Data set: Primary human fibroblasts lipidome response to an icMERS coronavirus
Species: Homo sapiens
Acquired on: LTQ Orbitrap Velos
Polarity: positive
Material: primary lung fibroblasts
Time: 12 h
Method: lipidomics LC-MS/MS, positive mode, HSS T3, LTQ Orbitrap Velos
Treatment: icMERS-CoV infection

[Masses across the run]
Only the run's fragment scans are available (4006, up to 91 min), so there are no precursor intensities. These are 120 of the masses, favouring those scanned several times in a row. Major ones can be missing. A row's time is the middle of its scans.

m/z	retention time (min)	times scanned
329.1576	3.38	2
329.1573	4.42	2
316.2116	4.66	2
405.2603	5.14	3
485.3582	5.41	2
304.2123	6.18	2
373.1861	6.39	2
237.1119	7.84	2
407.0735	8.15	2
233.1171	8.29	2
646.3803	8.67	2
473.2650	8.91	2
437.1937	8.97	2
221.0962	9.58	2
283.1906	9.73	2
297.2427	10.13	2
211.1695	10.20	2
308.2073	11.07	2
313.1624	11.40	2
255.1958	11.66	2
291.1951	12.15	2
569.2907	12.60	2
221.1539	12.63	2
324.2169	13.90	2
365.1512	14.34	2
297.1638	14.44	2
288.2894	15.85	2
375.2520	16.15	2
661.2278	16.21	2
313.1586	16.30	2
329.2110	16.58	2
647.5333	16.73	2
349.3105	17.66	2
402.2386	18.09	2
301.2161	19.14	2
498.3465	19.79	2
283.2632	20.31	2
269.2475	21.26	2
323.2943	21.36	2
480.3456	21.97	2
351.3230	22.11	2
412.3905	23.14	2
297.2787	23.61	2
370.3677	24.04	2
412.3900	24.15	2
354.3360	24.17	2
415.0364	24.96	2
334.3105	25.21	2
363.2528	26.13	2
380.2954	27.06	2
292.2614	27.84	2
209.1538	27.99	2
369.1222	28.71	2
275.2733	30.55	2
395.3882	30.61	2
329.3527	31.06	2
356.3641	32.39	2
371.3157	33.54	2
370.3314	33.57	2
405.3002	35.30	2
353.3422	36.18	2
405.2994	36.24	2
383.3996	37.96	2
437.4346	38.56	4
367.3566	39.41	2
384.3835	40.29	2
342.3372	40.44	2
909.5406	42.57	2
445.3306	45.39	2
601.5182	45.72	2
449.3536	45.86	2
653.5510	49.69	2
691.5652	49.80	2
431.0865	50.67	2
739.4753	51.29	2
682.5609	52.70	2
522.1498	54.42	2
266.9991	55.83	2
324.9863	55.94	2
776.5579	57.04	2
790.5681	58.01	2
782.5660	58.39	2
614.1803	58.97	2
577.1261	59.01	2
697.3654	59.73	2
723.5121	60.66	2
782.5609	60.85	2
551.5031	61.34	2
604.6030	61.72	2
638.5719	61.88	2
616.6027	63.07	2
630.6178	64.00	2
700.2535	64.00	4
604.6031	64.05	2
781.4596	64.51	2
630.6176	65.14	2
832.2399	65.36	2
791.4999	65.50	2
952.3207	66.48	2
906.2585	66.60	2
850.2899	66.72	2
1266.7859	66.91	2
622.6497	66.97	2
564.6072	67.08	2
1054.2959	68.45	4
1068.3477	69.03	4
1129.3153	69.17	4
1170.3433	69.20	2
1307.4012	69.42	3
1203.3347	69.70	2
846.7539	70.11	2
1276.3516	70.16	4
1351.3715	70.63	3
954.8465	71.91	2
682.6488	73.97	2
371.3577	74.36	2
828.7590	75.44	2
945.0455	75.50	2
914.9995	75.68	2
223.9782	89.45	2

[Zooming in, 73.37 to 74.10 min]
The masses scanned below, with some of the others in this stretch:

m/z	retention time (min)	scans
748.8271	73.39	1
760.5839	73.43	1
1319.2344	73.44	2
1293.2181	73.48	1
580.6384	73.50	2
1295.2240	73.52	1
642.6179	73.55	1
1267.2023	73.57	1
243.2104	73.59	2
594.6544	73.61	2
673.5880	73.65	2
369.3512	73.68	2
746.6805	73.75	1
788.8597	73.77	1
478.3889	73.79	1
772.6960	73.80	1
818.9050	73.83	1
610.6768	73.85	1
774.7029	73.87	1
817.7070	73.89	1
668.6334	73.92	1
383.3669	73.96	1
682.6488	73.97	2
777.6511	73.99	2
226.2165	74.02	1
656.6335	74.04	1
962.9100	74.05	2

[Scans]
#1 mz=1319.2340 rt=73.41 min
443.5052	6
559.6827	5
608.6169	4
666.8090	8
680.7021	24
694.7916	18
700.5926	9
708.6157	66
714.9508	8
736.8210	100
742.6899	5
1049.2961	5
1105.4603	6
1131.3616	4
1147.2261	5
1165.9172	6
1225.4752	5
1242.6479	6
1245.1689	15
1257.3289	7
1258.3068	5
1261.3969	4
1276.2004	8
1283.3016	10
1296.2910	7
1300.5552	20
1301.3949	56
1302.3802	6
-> Tentative composition C90H160NO4+. Another ion of the same compound would help confirm this. Some main peaks are unassigned, so the spectrum may be mixed.

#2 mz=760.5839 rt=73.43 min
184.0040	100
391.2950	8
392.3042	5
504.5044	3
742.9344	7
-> Tentative composition C42H83NO8P+. A better scan would help confirm this.

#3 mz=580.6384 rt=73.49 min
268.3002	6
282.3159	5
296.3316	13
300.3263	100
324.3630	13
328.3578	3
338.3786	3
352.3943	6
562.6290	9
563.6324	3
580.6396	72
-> C39H82NO+; most likely C39H81NO as [M+H]+. No structure assigned. (p = 0.74). Class: Organonitrogen compounds.
Annotated peaks:
- 268.3002 C18H38N+
- 282.3159 C19H40N+
- 296.3316 C20H42N+
- 300.3263 C19H42NO+
- 324.3630 C22H46N+
- 352.3943 C24H50N+
- 562.6290 C39H80N+ loss of H2O
- 580.6396 C39H82NO+ precursor

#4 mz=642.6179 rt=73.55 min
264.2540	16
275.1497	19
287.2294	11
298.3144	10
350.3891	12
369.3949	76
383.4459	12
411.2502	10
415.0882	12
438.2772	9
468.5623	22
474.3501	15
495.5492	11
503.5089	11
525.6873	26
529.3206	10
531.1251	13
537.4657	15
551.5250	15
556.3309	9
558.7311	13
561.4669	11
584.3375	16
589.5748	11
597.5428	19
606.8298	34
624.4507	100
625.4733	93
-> Tentative composition C43H80NO2+.

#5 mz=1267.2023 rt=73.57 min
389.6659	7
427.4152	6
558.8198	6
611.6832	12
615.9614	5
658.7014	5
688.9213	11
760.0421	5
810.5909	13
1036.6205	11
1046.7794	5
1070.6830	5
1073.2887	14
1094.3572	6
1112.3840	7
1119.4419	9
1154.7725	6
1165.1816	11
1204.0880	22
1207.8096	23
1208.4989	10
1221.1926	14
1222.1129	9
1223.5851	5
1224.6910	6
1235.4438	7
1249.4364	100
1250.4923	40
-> Tentative composition C86H156NO4+. Another ion of the same compound would help confirm this. Some main peaks are unassigned, so the spectrum may be mixed.

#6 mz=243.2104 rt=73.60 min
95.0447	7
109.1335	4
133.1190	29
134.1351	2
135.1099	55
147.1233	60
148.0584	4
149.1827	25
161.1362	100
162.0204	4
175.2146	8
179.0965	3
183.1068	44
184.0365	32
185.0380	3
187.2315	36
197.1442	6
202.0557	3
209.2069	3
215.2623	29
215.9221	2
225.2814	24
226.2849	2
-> Composition C18H27+; not identified further. A better scan would help confirm this. Some main peaks are unassigned, so the spectrum may be mixed.

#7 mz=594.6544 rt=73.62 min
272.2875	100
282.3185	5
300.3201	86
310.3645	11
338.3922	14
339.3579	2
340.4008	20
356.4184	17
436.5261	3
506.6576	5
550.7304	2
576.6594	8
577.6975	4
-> Composition C40H84NO+; not identified further. A better scan would help confirm this. Some main peaks are unassigned, so the spectrum may be mixed.

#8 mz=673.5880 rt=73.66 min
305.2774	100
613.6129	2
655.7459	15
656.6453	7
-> Composition C45H78NaO2+; not identified further. A better scan would help confirm this. Some main peaks are unassigned, so the spectrum may be mixed.

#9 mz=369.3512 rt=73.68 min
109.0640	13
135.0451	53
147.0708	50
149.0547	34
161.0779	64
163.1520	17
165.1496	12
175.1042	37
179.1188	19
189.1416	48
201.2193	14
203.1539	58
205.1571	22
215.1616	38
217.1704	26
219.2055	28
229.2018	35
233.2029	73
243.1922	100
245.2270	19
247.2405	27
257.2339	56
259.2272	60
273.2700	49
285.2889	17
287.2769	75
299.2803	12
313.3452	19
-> Composition C27H45+; not identified further. A better scan would help confirm this. Some main peaks are unassigned, so the spectrum may be mixed.

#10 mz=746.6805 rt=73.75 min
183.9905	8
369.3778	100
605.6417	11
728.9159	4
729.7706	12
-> Tentative composition C51H88NO2+. A better scan would help confirm this. Some main peaks are unassigned, so the spectrum may be mixed.

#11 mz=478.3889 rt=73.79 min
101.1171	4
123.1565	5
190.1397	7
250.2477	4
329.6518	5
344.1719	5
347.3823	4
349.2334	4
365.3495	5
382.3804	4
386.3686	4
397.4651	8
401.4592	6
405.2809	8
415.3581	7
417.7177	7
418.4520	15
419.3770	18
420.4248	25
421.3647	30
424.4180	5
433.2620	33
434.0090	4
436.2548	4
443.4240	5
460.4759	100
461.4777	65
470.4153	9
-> Tentative composition C29H52NO4+. Some main peaks are unassigned, so the spectrum may be mixed.

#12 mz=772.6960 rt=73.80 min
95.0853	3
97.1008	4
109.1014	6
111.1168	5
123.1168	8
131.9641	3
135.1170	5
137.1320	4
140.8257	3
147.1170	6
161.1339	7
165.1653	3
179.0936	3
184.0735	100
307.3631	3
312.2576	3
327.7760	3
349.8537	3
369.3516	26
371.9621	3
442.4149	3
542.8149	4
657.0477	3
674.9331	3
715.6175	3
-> Fragments with one fitting formula: 147.1170 C11H15+, 135.1170 C10H15+, 123.1168 C9H15+, 111.1168 C8H15+, 109.1014 C8H13+. No formula scored well. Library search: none.

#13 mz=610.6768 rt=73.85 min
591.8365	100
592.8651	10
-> Likely inorganic or metal-containing ion. (p = 0.80)

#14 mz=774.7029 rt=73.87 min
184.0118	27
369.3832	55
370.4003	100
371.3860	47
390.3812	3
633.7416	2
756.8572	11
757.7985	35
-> Tentative composition C53H90NO2+. The selected precursor is its M+2 isotope peak.

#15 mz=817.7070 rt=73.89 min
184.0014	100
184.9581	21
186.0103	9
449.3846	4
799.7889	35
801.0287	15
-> A weak lead: SM 42:1;O2, C47H95N2O6P, [M+H]+. The selected precursor is its M+2 isotope peak. (p = 0.52)

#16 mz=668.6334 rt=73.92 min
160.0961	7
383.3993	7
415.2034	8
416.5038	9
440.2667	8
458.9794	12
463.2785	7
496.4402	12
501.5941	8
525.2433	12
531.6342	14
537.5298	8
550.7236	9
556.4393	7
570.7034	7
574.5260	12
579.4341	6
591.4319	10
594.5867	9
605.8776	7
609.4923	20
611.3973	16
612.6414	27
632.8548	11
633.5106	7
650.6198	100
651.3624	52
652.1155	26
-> Tentative composition C45H82NO2+.

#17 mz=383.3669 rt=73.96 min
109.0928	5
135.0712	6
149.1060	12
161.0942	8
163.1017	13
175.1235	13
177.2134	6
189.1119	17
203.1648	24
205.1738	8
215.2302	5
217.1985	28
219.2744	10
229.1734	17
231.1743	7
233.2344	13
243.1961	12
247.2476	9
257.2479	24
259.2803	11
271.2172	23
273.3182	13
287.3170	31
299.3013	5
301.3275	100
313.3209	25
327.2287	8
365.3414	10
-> Tentative composition C28H47+. A better scan would help confirm this. Some main peaks are unassigned, so the spectrum may be mixed.

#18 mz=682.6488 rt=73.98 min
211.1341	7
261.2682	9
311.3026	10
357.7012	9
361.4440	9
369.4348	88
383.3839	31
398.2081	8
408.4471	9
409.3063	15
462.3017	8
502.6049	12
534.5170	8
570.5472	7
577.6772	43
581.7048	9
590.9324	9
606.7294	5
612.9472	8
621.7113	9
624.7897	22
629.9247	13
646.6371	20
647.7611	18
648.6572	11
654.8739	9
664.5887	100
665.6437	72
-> Tentative composition C46H84NO2+. A better scan would help confirm this.

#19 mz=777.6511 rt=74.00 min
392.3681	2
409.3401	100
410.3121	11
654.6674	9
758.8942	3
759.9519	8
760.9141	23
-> Tentative composition C53H86NaO2+. Another ion of the same compound would help confirm this.

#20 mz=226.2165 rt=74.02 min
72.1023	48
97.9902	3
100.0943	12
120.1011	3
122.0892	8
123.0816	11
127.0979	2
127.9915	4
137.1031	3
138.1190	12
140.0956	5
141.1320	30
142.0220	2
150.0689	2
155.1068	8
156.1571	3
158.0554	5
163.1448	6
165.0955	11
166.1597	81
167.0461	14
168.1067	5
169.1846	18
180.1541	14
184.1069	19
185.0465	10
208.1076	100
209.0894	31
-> Tentative composition C14H28NO+. A better scan would help confirm this. Some main peaks are unassigned, so the spectrum may be mixed.

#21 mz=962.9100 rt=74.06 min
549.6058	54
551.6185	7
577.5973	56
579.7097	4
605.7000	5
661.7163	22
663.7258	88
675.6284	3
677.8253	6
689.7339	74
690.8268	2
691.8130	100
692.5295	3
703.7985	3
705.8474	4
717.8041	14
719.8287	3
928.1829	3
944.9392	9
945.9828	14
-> Tentative composition C61H120NO6+.

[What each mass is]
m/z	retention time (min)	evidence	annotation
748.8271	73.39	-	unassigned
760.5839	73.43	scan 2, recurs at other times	tentatively C42H83NO8P+ (perhaps background, or a peak's tail)
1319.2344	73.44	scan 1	tentatively C90H160NO4+ (the spectrum may be mixed)
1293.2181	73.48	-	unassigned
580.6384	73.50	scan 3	probably C39H81NO [M+H]+
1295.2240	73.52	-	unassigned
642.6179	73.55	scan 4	tentatively C43H80NO2+
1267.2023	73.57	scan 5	tentatively C86H156NO4+ (the spectrum may be mixed)
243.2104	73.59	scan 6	probably C18H27+ (the spectrum may be mixed)
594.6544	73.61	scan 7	probably C40H84NO+ (the spectrum may be mixed)
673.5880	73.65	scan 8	probably C45H78NaO2+ (the spectrum may be mixed)
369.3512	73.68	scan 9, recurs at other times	probably C27H45+ (the spectrum may be mixed) (perhaps background, or a peak's tail)
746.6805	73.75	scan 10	tentatively C51H88NO2+ (the spectrum may be mixed)
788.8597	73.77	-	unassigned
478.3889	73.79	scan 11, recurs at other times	tentatively C29H52NO4+ (the spectrum may be mixed) (perhaps background, or a peak's tail)
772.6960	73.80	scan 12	unassigned
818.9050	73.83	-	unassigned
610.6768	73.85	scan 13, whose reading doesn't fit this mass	unassigned
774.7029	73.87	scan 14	perhaps an isotope peak of C53H90NO2+
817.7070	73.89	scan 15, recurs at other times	perhaps an isotope peak of C47H96N2O6P+ (perhaps background, or a peak's tail)
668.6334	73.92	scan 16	tentatively C45H82NO2+
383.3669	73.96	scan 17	tentatively C28H47+ (the spectrum may be mixed)
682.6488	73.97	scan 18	tentatively C46H84NO2+
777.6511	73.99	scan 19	tentatively C53H86NaO2+
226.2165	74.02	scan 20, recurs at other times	tentatively C14H28NO+ (the spectrum may be mixed) (perhaps background, or a peak's tail)
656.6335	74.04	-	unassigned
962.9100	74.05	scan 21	tentatively C61H120NO6+